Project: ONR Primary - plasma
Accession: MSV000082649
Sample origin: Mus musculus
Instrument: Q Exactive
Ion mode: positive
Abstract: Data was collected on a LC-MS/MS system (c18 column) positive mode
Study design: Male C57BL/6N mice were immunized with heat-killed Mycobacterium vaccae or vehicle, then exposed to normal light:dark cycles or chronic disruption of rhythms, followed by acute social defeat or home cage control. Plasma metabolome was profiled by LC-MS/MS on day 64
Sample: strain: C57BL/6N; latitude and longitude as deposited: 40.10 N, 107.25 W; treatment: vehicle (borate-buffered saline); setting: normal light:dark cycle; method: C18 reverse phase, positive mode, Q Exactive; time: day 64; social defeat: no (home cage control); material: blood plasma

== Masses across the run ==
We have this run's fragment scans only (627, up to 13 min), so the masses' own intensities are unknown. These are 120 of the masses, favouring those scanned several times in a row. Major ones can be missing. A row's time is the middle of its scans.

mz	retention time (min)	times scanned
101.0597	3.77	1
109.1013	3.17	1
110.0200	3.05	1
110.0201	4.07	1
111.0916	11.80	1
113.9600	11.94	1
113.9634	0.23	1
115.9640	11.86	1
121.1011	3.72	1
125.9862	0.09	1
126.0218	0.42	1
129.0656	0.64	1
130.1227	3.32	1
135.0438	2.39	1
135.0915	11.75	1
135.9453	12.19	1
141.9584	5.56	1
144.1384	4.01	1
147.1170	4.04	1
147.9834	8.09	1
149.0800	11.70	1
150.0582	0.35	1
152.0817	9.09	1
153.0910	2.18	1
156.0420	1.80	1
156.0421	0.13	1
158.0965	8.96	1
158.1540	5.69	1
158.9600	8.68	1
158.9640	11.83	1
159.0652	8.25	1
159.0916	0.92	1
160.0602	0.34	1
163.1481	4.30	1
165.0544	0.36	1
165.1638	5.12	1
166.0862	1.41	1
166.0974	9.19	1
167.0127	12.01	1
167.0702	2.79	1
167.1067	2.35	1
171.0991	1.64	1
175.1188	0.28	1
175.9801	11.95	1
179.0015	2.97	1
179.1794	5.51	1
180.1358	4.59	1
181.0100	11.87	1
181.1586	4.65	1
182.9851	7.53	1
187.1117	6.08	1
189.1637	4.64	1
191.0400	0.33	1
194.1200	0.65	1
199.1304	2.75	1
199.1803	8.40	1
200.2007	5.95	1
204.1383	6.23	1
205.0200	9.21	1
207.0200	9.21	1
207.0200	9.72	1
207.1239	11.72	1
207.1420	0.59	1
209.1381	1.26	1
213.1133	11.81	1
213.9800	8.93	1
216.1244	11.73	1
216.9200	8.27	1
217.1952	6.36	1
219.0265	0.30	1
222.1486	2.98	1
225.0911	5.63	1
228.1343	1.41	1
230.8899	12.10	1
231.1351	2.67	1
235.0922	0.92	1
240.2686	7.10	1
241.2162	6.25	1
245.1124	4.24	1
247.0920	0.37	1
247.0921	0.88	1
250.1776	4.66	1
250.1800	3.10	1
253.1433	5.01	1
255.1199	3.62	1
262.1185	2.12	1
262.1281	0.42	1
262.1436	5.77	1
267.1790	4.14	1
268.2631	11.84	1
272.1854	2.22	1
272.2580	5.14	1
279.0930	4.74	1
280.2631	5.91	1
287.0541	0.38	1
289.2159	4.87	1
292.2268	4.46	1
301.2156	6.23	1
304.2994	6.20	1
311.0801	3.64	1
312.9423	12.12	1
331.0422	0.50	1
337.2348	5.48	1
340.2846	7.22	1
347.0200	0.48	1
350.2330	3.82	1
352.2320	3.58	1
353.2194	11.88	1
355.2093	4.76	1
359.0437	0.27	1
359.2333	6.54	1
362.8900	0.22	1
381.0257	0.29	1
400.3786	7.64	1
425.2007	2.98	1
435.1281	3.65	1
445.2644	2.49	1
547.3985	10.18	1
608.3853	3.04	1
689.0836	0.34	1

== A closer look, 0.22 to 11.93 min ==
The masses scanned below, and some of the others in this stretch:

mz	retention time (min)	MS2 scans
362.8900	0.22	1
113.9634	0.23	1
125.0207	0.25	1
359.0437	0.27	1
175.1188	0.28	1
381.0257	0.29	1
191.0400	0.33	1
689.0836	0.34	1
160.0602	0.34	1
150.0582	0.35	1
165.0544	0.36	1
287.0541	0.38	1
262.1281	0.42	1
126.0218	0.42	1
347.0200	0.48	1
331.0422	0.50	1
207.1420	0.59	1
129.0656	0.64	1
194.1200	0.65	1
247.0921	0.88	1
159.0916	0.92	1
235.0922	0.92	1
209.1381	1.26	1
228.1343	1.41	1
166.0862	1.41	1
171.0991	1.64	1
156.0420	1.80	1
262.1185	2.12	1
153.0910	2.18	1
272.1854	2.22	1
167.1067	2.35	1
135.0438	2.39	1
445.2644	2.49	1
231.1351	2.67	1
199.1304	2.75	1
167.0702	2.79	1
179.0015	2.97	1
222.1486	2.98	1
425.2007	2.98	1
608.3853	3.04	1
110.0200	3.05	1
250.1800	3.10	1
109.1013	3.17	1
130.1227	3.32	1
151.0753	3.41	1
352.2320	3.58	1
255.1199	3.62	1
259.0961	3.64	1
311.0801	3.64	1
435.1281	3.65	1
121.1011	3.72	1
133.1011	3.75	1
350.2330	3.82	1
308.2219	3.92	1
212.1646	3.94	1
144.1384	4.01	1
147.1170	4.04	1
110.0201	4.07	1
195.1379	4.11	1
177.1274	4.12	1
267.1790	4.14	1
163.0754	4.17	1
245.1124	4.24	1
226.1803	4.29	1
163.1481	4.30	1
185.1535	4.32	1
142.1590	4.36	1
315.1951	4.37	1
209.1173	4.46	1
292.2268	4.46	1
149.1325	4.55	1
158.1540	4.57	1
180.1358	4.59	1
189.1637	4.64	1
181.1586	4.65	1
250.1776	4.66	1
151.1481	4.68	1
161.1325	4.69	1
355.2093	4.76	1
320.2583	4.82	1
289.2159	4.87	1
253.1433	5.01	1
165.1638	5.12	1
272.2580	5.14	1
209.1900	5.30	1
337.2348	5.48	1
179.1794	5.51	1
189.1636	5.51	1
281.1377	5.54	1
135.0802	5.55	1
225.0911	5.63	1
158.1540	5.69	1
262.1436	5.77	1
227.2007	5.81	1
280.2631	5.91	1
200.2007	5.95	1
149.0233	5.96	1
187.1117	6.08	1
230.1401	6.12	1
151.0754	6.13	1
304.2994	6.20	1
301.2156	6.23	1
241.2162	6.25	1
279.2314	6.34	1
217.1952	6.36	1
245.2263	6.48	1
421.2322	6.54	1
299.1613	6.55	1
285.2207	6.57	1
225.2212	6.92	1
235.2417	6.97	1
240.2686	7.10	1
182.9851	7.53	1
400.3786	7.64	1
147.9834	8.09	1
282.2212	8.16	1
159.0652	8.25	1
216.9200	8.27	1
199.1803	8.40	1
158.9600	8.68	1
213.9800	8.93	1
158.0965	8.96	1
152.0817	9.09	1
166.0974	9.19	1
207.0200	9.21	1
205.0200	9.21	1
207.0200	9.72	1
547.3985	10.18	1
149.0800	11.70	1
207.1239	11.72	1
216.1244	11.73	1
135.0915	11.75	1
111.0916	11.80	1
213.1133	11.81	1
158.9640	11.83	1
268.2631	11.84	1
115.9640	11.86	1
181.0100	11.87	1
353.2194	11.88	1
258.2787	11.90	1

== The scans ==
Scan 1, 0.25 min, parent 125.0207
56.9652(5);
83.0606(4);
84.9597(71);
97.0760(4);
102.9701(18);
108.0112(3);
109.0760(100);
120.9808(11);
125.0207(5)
Best ion formula, uncertain: C4H6NaO3+. Possibly formed in the source. Some main peaks are unassigned, so the spectrum may be mixed.

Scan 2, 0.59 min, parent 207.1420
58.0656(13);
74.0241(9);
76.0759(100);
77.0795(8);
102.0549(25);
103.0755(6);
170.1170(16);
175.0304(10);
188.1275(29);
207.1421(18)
Likely Dexpanthenol, CC(C)(CO)C(O)C(=O)NCCCO (C9H19NO4, [M+H]+). Confidence 0.79. Likely class: Fatty Acyls. What was isolated is the M+1 isotope of that ion.

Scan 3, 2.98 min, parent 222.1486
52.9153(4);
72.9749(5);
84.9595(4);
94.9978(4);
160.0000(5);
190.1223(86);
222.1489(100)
Ion formula C13H20NO2+; adduct and structure open. Confidence 0.93.

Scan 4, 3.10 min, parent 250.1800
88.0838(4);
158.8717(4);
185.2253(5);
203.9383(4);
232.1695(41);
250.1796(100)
Ion formula C15H24NO2+; adduct and structure open. Confidence 0.98.

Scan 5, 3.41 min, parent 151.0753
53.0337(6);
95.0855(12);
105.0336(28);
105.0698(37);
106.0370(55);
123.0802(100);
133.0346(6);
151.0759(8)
Fragments: 123.0802 C8H11O+, 105.0698 C8H9+, 105.0336 C7H5O+, 95.0855 C7H11+. Ion formula C9H11O2+; adduct and structure open. Confidence 0.98.
Ranked candidates for C9H10O2 [M+H]+:
  3-oxotricyclo[3.3.0.02,8]octane-1-carbaldehyde, O=CC12C3CCC1C2C(=O)C3 (0.09)
  3-(3-methyl-2-oxocyclopent-3-en-1-ylidene)propanal, CC1=CCC(=CCC=O)C1=O (0.05)
  5-ethenyl-4-[(Z)-prop-1-enyl]furan-3-one, C=CC1=C(C=CC)C(=O)CO1 (0.04)
  something else (0.82)

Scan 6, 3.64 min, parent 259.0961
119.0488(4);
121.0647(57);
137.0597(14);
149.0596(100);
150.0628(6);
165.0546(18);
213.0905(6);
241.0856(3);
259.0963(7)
Assigned ions: 165.0546 C9H9O3+, 149.0596 C9H9O2+, 121.0647 C8H9O+. Ion formula C15H15O4+; adduct and structure open. Confidence 1.00. Likely class: Stilbenes.

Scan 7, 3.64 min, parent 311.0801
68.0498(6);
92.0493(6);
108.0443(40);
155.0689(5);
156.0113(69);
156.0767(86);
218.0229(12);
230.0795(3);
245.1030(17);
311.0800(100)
Sulfadimethoxine, C12H14N4O4S, [M+H]+, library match (level 2). SMILES COc1cc(NS(=O)(=O)c2ccc(N)cc2)nc(OC)n1 The isomer Sulfadoxine (COc1ncnc(NS(=O)(=O)c2ccc(N)cc2)c1OC) fits about as well. Belongs to Benzene and substituted derivatives.

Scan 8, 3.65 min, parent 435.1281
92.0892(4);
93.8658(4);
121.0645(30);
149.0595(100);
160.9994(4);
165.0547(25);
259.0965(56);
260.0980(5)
Assigned ions: 259.0965 C15H15O4+, 165.0547 C9H9O3+, 149.0595 C9H9O2+, 121.0645 C8H9O+. Ion C21H23O10+, likely [M+H]+ of C21H22O10; structure open. Confidence 0.95.
Ranked candidates for C21H22O10 [M+H]+:
  CC(C(=O)c1ccc(OC2OC(C(=O)O)C(O)C(O)C2O)cc1O)c1ccc(O)cc1 (0.23)
  something else (0.77)

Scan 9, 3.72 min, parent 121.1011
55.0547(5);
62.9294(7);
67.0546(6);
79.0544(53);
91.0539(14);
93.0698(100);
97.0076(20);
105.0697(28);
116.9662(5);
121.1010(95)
Fragment formulas: 105.0697 C8H9+, 93.0698 C7H9+, 79.0544 C6H7+. Ion formula C9H13+; adduct and structure open. Confidence 1.00.
Ranked candidates for C9H14O [M+H-H2O]+:
  cyclonona-2,6-dien-1-ol, OC1C=CCCC=CCC1 (0.06)
  nona-3,5,7-trien-2-ol, CC=CC=CC=CC(C)O (0.03)
  something else (0.91)

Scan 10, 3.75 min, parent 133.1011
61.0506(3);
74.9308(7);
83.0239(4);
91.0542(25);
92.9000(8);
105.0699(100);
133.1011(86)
Assigned ions: 105.0699 C8H9+, 91.0542 C7H7+. Ion formula C10H13+; adduct and structure open. Confidence 1.00.

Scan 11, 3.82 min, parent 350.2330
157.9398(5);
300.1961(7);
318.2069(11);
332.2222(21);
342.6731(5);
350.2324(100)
Fragment formulas: 332.2222 C20H30NO3+, 318.2069 C19H28NO3+, 300.1961 C19H26NO2+. Ion formula C20H32NO4+; adduct and structure open. Confidence 0.98.
Ranked candidates for C20H31NO4 [M+H]+:
  COC1=Cc2c(OC)cc(O)nc2C(O)CCCCCCCCCC1 (in silico) (0.06)
  COC1(C)C=CC2(CO)C3CC4OCOC4CC3CN3CCCC1C32 (0.05)
  something else (0.89)

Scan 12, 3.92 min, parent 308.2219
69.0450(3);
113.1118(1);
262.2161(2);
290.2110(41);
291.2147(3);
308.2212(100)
Fragments: 290.2110 C18H28NO2+, 262.2161 C17H28NO+. Ion C18H30NO3+, likely [M+H]+ of C18H29NO3; structure open. Confidence 0.99.
Ranked candidates for C18H29NO3 [M+H]+:
  1-hydroxy-12-(5-hydroxy-6-methylpyridin-2-yl)dodecan-6-one, Cc1nc(CCCCCCC(=O)CCCCCO)ccc1O (0.06)
  12-(4-hydroxyanilino)dodecanoic acid, O=C(O)CCCCCCCCCCCNc1ccc(O)cc1 (0.04)
  O=C(O)CC1(CN2CC3(CCCCC3)CC2=O)CCCCC1 (0.03)
  something else (0.87)

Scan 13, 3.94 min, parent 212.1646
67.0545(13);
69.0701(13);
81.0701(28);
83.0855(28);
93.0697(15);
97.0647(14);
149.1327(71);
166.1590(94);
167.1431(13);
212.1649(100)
Peaks explained: 166.1590 C11H20N+, 149.1327 C11H17+, 81.0701 C6H9+. Ion formula C12H22NO2+; adduct and structure open. Confidence 1.00.

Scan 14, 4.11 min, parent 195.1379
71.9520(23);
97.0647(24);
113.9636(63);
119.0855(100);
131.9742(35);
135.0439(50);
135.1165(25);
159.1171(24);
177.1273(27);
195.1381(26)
Ion formula C12H19O2+; adduct and structure open. Confidence 0.99.

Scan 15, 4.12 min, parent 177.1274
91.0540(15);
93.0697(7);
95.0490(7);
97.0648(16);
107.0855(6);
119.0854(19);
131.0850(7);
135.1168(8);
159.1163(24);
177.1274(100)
Fragments: 159.1163 C12H15+, 119.0854 C9H11+, 97.0648 C6H9O+, 91.0540 C7H7+. Ion formula C12H17O+; adduct and structure open. Confidence 1.00.

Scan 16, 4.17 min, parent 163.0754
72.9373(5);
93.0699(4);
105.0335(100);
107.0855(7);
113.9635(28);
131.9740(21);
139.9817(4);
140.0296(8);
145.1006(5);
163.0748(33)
Peaks explained: 107.0855 C8H11+, 105.0335 C7H5O+. Ion formula C10H11O2+; adduct and structure open. Confidence 0.94.
Ranked candidates:
  3-hydroxypropyl benzoate, O=C(OCCCO)c1ccccc1 as [M+H-H2O]+ (0.05)
  Benzoylacetone, CC(=O)CC(=O)c1ccccc1 as [M+H]+ (0.05)
  Allyl benzoate, C=CCOC(=O)c1ccccc1 as [M+H]+ (0.04)
  something else (0.86)

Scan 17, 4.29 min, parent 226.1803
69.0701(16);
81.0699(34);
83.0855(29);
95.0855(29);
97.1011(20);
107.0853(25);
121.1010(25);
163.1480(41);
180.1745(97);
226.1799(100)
Assigned product ions: 180.1745 C12H22N+, 163.1480 C12H19+, 81.0699 C6H9+. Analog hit: FA 13:1;O2 | [M+H-H2O]+ | delta -0.9840 | +HN -O. 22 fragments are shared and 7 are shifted. That gives C13H24NO2+. Most simply O replaced by NH (such as acid to amide), position undetermined. The link is tentative.

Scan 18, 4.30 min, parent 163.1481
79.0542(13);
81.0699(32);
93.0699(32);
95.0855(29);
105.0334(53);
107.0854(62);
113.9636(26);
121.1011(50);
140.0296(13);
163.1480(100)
Fragment formulas: 121.1011 C9H13+, 107.0854 C8H11+, 93.0699 C7H9+. Ion formula C12H19+; adduct and structure open. Possibly formed in the source. Confidence 0.99.

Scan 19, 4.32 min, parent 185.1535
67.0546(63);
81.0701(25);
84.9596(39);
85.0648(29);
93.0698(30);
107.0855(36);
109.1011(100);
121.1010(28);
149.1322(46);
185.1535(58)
Assigned product ions: 149.1322 C11H17+, 109.1011 C8H13+, 107.0855 C8H11+, 67.0546 C5H7+. Ion formula C11H21O2+; adduct and structure open. Confidence 1.00.
Ranked candidates:
  undecane-2,10-dione, CC(=O)CCCCCCCC(C)=O as [M+H]+ (0.11)
  4,6-dihydroxy-9-methyldecan-2-one, CC(=O)CC(O)CC(O)CCC(C)C as [M+H-H2O]+ (0.04)
  something else (0.85)

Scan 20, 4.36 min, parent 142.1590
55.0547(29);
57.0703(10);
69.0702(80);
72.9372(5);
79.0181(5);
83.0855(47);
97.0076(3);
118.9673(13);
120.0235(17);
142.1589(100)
Assigned ions: 83.0855 C6H11+, 69.0702 C5H9+, 55.0547 C4H7+. Ion formula C9H20N+; adduct and structure open. Confidence 1.00.

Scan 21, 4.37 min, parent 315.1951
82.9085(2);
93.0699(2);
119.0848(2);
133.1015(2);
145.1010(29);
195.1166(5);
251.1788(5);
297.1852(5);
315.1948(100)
Fragments: 251.1788 C19H23+, 145.1010 C11H13+. Ion formula C20H27O3+; adduct and structure open. Confidence 1.00.

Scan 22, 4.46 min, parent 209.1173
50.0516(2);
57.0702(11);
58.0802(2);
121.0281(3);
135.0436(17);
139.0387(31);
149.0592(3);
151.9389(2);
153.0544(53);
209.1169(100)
Assigned product ions: 153.0544 C8H9O3+, 139.0387 C7H7O3+, 135.0436 C8H7O2+, 57.0702 C4H9+. Ion formula C12H17O3+; adduct and structure open. Confidence 1.00.
Ranked candidates for C12H16O3 [M+H]+:
  1-(2,4-dihydroxyphenyl)-3-methylpentan-1-one, CCC(C)CC(=O)c1ccc(O)cc1O (0.21)
  1-(2,4-dihydroxyphenyl)-3,3-dimethylbutan-1-one, CC(C)(C)CC(=O)c1ccc(O)cc1O (0.03)
  something else (0.76)

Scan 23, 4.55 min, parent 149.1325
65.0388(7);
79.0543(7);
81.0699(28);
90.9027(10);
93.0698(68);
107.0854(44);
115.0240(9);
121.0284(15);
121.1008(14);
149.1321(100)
Assigned product ions: 121.1008 C9H13+, 107.0854 C8H11+, 93.0698 C7H9+, 81.0699 C6H9+, 79.0543 C6H7+, 65.0388 C5H5+. Ion formula C11H17+; adduct and structure open. Confidence 1.00.

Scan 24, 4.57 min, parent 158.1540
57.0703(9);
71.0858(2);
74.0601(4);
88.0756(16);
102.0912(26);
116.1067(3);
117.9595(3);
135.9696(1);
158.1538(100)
Fragment formulas: 102.0912 C5H12NO+, 88.0756 C4H10NO+, 57.0703 C4H9+. Ion C9H20NO+, likely [M+H]+ of C9H19NO; structure open. Confidence 0.99.

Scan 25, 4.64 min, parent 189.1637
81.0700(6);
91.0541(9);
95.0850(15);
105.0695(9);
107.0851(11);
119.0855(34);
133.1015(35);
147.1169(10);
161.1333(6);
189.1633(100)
Assigned product ions: 147.1169 C11H15+, 133.1015 C10H13+, 119.0855 C9H11+, 107.0851 C8H11+, 95.0850 C7H11+, 91.0541 C7H7+. Ion formula C14H21+; adduct and structure open. Confidence 1.00.
Ranked candidates for C14H22O [M+H-H2O]+:
  C=C(C)C1CCC2(C)CCC(O)C=C2C1 (0.06)
  CC1=CC2(C=CC(C)O2)C(C(C)C)CC1 (0.03)
  7,7-dimethyl-6-methylidenetricyclo[6.2.1.01,5]undecan-3-ol, C=C1C2CC(O)CC23CCC(C3)C1(C)C (0.03)
  something else (0.88)

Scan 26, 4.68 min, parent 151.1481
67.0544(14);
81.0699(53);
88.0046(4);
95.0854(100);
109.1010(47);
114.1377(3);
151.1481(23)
Fragments: 95.0854 C7H11+, 81.0699 C6H9+. Ion formula C11H19+; adduct and structure open. Confidence 1.00.

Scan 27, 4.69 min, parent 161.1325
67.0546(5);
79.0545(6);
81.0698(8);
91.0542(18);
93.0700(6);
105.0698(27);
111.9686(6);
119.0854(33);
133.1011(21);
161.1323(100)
Fragments: 133.1011 C10H13+, 119.0854 C9H11+, 105.0698 C8H9+, 91.0542 C7H7+. Ion formula C12H17+; adduct and structure open. Confidence 1.00.

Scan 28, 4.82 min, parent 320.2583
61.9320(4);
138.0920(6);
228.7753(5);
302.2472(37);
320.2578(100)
Assigned ions: 302.2472 C20H32NO+, 138.0920 C8H12NO+. Ion formula C20H34NO2+; adduct and structure open. Confidence 0.99.
Ranked candidates for C20H33NO2 [M+H]+:
  CC(O)C1CCC2C3CCC4NC(=O)CCC4(C)C3CCC12C (0.11)
  CC1CC2(C)C3CCC4(C)CCCC4C3C(O)CC2N(C)C1=O (0.07)
  CC1CC2C3CCC4N(C)C(=O)CC(O)C4(C)C3CCC2(C)C1 (0.04)
  CC12CCCC1C1CCC3CC(=O)NC(CO)CC3(C)C1CC2 (0.03)
  something else (0.75)

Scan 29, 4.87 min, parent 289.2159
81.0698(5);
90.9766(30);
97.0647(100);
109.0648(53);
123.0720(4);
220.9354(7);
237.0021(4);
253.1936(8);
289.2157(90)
Assigned ions: 109.0648 C7H9O+, 97.0647 C6H9O+, 81.0698 C6H9+. Likely Testosterone, CC12CCC(=O)C=C1CCC1C2CCC2(C)C(O)CCC12 (C19H28O2, [M+H]+). Confidence 0.73. Likely class: Steroids and steroid derivatives.
Ranked candidates for C19H28O2 [M+H]+:
  Testosterone, CC12CCC(=O)C=C1CCC1C2CCC2(C)C(O)CCC12 (0.73)
  CC12CCC(=O)C=C1CCC1C3CCCC3(CO)CCC12 (0.04)
  Benorterone, CC12CCC(=O)C=C1CC1C2CCC2(C)C1CCC2(C)O (0.03)
  something else (0.20)

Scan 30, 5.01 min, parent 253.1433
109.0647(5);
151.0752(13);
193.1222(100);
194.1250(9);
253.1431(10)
Assigned ions: 193.1222 C12H17O2+, 151.0752 C9H11O2+, 109.0647 C7H9O+. Ion C14H21O4+, likely [M+H]+ of C14H20O4; structure open. Confidence 0.96.

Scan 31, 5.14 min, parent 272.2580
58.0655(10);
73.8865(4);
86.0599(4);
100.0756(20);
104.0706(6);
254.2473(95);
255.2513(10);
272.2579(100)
Peaks explained: 254.2473 C16H32NO+, 100.0756 C5H10NO+, 58.0655 C3H8N+. Ion C16H34NO2+, likely [M+H]+ of C16H33NO2; structure open. Confidence 0.80.
Ranked candidates for C16H33NO2 [M+H]+:
  CCCCCCCCCCCCN1CCOC(O)C1 (in silico) (0.11)
  something else (0.89)

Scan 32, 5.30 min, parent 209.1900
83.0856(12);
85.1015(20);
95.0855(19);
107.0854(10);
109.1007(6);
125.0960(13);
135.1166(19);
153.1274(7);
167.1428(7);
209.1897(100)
Peaks explained: 135.1166 C10H15+, 95.0855 C7H11+, 85.1015 C6H13+. Ion formula C14H25O+; adduct and structure open. Confidence 1.00.
Ranked candidates for C14H26O2 [M+H-H2O]+:
  2,4,7,9-Tetramethyl-5-decyne-4,7-diol, CC(C)CC(C)(O)C#CC(C)(O)CC(C)C (0.21)
  something else (0.79)

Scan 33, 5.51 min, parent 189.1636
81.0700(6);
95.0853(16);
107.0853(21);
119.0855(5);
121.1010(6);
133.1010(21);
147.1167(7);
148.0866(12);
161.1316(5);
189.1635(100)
Assigned product ions: 133.1010 C10H13+, 107.0853 C8H11+, 95.0853 C7H11+. Ion formula C14H21+; adduct and structure open. Confidence 1.00.

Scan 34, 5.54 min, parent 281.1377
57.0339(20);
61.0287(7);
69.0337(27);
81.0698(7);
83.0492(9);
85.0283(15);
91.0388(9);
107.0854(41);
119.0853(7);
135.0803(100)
Fragment formulas: 135.0803 C9H11O+, 107.0854 C8H11+, 69.0337 C4H5O+, 57.0339 C3H5O+. Ion formula C15H21O5+; adduct and structure open. Confidence 1.00.
Ranked candidates for C15H22O6 [M+H-H2O]+:
  Cc1ccc(C2OC(CO)C(O)C(C(O)CO)O2)cc1C (0.27)
  Cc1ccc(C2OCC(O)C(C(O)C(O)CO)O2)cc1C (0.09)
  Cc1ccc(C2OCC(O)C(C(O)C(O)CO)O2)c(C)c1 (0.07)
  something else (0.57)

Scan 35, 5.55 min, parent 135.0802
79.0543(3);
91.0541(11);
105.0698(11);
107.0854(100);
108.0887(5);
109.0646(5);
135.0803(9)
Assigned product ions: 109.0646 C7H9O+, 107.0854 C8H11+, 105.0698 C8H9+, 91.0541 C7H7+. Ion formula C9H11O+; adduct and structure open. Confidence 1.00. Likely class: Benzene and substituted derivatives.

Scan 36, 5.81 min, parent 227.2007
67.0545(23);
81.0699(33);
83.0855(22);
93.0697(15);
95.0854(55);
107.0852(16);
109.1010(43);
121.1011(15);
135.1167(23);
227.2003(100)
Assigned product ions: 109.1010 C8H13+, 95.0854 C7H11+. Ion C14H27O2+, likely [M+H]+ of C14H26O2; structure open. Confidence 0.90.
Ranked candidates for C14H26O2 [M+H]+:
  oxacyclopentadecan-8-one, O=C1CCCCCCCOCCCCCC1 (0.06)
  14-hydroxytetradec-9-en-2-one, CC(=O)CCCCCCC=CCCCCO (0.05)
  tetradeca-5,9-diene-1,14-diol, OCCCCC=CCCC=CCCCCO (0.04)
  something else (0.85)

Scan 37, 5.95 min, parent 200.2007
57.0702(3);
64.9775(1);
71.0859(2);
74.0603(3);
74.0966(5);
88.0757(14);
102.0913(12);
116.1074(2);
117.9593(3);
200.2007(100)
Peaks explained: 102.0913 C5H12NO+, 88.0757 C4H10NO+. Ion C12H26NO+, likely [M+H]+ of C12H25NO; structure open. Confidence 0.98. Likely class: Fatty Acyls.
Ranked candidates for C12H25NO [M+H]+:
  Dodecanamide, CCCCCCCCCCCC(N)=O (0.38)
  N,N-Dimethyldecanamide, CCCCCCCCCC(=O)N(C)C (0.06)
  something else (0.56)

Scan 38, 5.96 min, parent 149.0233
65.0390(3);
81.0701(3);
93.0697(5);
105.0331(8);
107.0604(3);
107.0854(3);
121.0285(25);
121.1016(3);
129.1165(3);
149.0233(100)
Peaks explained: 121.0285 C7H5O2+, 105.0331 C7H5O+, 65.0390 C5H5+. Ion formula C8H5O3+; adduct and structure open. Confidence 0.95.

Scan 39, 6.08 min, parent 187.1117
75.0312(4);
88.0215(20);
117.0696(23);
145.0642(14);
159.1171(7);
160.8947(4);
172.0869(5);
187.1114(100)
Ion formula C13H15O+; adduct and structure open. Confidence 0.99.

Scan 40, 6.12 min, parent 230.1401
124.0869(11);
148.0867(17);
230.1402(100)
Ion formula C12H16N5+; adduct and structure open. Confidence 0.91.

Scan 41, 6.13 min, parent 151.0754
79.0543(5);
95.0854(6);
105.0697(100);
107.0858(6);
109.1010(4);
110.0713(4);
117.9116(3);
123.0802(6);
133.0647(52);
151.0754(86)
Assigned ions: 133.0647 C9H9O+, 123.0802 C8H11O+, 105.0697 C8H9+. Ion C9H11O2+, likely [M+H]+ of C9H10O2; structure open. Confidence 0.95.

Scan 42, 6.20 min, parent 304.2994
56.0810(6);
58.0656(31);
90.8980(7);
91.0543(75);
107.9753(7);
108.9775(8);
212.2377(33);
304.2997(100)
Assigned product ions: 212.2377 C14H30N+, 91.0543 C7H7+, 58.0656 C3H8N+. [M]+ of C21H38N: Benzododecinium, CCCCCCCCCCCC[N+](C)(C)Cc1ccccc1, or an isomer much like it. Confidence 0.96. Likely class: Benzene and substituted derivatives.

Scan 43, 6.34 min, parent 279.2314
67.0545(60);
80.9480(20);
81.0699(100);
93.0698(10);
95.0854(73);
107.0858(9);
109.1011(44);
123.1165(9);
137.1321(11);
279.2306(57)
Fragments: 109.1011 C8H13+, 95.0854 C7H11+, 81.0699 C6H9+, 67.0545 C5H7+. Ion formula C18H31O2+; adduct and structure open. Confidence 1.00. Likely class: Fatty Acyls.

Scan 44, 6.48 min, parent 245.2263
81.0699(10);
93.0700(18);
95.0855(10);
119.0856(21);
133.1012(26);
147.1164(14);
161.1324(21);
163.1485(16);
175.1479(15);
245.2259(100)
Peaks explained: 175.1479 C13H19+, 163.1485 C12H19+, 161.1324 C12H17+, 133.1012 C10H13+, 119.0856 C9H11+, 93.0700 C7H9+. Ion formula C18H29+; adduct and structure open. Confidence 1.00.

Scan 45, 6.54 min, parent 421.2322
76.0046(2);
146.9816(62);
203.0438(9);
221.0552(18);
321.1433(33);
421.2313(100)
Assigned ions: 321.1433 C12H27NaO6P+, 221.0552 C6H15NaO5P+, 146.9816 C2H5NaO4P+. Ion C18H39NaO7P+, likely [M+Na]+ of C18H39O7P; structure open. Confidence 1.00. Likely class: Organic phosphoric acids and derivatives.
Ranked candidates for C18H39O7P [M+Na]+:
  Tri(butoxyethyl)phosphate, CCCCOCCOP(=O)(OCCOCCCC)OCCOCCCC (0.17)
  something else (0.83)

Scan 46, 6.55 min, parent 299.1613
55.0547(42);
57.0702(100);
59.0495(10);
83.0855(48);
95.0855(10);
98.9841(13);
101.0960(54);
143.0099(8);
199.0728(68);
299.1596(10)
C12H27O6P, seen as [M+H]+. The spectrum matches Bis(2-butoxyethyl) hydrogen phosphate, CCCCOCCOP(=O)(O)OCCOCCCC (MSI level 2). A positional isomer or stereoisomer could give the same spectrum.

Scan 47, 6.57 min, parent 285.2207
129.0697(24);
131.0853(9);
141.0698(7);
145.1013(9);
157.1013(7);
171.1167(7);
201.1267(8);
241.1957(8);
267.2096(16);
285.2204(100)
Peaks explained: 267.2096 C20H27+, 129.0697 C10H9+. Ion formula C20H29O+; adduct and structure open. Confidence 1.00.

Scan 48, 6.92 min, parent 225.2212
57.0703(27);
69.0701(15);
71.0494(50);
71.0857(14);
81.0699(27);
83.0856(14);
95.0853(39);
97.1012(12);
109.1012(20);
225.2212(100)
Fragments: 95.0853 C7H11+, 71.0494 C4H7O+. Ion formula C15H29O+; adduct and structure open. Confidence 1.00.

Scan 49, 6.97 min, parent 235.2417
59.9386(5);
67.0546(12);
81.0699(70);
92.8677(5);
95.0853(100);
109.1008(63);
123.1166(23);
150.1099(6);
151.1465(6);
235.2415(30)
Assigned ions: 123.1166 C9H15+, 109.1008 C8H13+, 95.0853 C7H11+, 81.0699 C6H9+, 67.0546 C5H7+. Ion formula C17H31+; adduct and structure open. Confidence 1.00.
Ranked candidates:
  heptadeca-8,10-dien-7-ol, CCCCCCC=CC=CC(O)CCCCCC as [M+H-H2O]+ (0.13)
  heptadeca-9,11-dien-8-ol, CCCCCC=CC=CC(O)CCCCCCC as [M+H-H2O]+ (0.13)
  heptadeca-7,9-dien-6-ol, CCCCCCCC=CC=CC(O)CCCCC as [M+H-H2O]+ (0.13)
  3Z,6Z,9Z-Heptadecatriene, CCC=CCC=CCC=CCCCCCCC as [M+H]+ (0.08)
  something else (0.53)

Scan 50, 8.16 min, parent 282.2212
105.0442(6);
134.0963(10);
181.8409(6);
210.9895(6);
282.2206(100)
Best ion formula, uncertain: C20H28N+. A better scan would help confirm this.

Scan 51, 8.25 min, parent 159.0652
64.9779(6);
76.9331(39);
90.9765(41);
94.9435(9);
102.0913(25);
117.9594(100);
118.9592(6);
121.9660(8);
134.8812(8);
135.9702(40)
Reads as inorganic or metal-containing ion. Confidence 0.80.

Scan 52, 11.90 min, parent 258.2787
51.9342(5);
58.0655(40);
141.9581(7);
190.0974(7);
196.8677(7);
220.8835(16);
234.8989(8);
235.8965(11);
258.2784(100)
Best ion formula, uncertain: C16H36NO+.

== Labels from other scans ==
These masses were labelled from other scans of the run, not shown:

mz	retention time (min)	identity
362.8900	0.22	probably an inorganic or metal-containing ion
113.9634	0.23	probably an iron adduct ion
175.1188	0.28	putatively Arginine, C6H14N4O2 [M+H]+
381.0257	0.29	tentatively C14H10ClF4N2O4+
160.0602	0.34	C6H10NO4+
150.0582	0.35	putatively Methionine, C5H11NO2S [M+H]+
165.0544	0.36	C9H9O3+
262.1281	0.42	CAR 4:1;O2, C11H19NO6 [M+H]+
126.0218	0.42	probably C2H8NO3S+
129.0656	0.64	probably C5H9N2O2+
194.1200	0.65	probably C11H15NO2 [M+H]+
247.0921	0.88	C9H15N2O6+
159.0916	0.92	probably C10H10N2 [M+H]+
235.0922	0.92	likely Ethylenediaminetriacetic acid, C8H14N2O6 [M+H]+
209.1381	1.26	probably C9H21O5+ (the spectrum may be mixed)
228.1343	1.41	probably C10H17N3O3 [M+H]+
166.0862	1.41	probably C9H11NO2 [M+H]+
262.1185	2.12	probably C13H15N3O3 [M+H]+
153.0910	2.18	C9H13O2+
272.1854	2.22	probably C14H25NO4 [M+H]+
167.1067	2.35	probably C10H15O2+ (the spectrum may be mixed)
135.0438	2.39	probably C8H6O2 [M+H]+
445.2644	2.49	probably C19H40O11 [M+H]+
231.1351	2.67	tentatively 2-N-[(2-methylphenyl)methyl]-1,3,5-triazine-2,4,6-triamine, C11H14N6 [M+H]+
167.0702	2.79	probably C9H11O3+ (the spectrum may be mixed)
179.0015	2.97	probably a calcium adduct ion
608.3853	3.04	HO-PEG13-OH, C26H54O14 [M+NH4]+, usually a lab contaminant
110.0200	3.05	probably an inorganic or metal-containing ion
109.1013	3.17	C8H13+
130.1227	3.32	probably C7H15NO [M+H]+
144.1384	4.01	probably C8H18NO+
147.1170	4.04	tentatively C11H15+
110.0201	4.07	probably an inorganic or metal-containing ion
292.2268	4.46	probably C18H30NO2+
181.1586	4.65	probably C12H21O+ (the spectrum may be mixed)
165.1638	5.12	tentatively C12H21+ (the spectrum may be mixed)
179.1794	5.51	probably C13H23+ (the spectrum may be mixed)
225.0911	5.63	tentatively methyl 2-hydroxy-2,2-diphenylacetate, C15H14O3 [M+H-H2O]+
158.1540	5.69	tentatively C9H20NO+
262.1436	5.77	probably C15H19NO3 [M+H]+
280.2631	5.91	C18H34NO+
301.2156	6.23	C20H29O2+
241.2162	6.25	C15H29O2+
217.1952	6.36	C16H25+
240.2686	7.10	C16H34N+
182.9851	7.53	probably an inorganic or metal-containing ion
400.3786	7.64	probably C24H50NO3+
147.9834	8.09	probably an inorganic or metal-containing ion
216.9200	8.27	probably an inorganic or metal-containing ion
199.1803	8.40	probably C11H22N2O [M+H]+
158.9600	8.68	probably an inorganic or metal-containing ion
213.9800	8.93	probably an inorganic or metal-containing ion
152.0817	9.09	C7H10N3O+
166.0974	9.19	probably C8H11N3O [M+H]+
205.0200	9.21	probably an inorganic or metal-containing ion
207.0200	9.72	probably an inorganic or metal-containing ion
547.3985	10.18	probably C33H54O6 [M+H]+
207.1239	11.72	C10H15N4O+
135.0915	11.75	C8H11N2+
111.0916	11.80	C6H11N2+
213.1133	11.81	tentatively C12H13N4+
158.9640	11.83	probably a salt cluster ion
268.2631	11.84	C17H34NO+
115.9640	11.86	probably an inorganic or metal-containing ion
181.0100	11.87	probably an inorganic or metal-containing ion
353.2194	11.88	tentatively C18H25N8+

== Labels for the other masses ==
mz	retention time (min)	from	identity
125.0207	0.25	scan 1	tentatively C4H6NaO3+ (the spectrum may be mixed)
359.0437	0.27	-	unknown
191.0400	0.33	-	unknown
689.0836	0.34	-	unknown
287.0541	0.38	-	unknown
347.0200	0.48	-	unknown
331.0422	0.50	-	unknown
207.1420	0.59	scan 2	perhaps an isotope peak of C9H20NO4+
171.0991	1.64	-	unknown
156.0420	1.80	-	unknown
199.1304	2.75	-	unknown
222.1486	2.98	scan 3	C13H20NO2+
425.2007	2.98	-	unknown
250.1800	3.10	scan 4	C15H24NO2+
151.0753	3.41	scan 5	C9H11O2+
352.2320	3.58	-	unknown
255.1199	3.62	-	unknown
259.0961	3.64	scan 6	C15H15O4+
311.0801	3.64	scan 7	putatively Sulfadimethoxine or an isomer, C12H14N4O4S [M+H]+, often an added standard
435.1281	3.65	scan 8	probably C21H22O10 [M+H]+
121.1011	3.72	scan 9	C9H13+
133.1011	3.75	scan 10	C10H13+
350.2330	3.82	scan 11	C20H32NO4+
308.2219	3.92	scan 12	probably C18H29NO3 [M+H]+
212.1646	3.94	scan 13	C12H22NO2+
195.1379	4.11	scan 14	C12H19O2+
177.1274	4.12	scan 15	C12H17O+
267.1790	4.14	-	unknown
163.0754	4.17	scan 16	C10H11O2+
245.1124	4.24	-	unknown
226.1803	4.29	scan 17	C13H24NO2+
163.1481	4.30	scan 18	C12H19+
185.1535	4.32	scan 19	C11H21O2+
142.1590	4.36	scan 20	C9H20N+
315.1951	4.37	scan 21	C20H27O3+
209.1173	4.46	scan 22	C12H17O3+
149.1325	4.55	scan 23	C11H17+
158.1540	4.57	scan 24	probably C9H19NO [M+H]+
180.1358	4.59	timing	probably [M+Na]+ of the molecule that gives 158.1540 (C9H19NO)
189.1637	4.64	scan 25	C14H21+
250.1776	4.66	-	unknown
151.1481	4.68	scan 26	C11H19+
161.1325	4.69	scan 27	C12H17+
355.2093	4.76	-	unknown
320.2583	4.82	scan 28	C20H34NO2+
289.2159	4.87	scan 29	likely Testosterone, C19H28O2 [M+H]+
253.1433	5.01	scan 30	probably C14H20O4 [M+H]+
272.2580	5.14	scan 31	probably C16H33NO2 [M+H]+
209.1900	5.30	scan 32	C14H25O+
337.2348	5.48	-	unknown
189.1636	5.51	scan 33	C14H21+
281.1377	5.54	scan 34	C15H21O5+
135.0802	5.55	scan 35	C9H11O+
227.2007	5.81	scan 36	probably C14H26O2 [M+H]+
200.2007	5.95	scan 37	probably C12H25NO [M+H]+
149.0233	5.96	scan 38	C8H5O3+
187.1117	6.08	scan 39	C13H15O+
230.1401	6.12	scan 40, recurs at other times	C12H16N5+ (perhaps background, or a peak's tail)
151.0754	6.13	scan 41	probably C9H10O2 [M+H]+
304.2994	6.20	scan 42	Benzododecinium or an isomer, C21H38N [M]+, usually a lab contaminant
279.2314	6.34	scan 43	C18H31O2+
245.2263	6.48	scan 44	C18H29+
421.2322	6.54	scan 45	probably C18H39O7P [M+Na]+
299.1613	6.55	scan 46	putatively Bis(2-butoxyethyl) hydrogen phosphate, C12H27O6P [M+H]+, usually a lab contaminant
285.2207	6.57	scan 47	C20H29O+
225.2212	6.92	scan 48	C15H29O+
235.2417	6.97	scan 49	C17H31+
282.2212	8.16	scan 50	tentatively C20H28N+
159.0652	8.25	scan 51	probably an inorganic or metal-containing ion
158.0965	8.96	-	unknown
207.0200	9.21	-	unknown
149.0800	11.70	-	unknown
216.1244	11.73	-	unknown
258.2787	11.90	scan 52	tentatively C16H36NO+

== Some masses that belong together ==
- At 4.57 min, 2 masses probably come from one molecule, C9H19NO: 158.1540 [M+H]+ and 180.1358 [M+Na]+.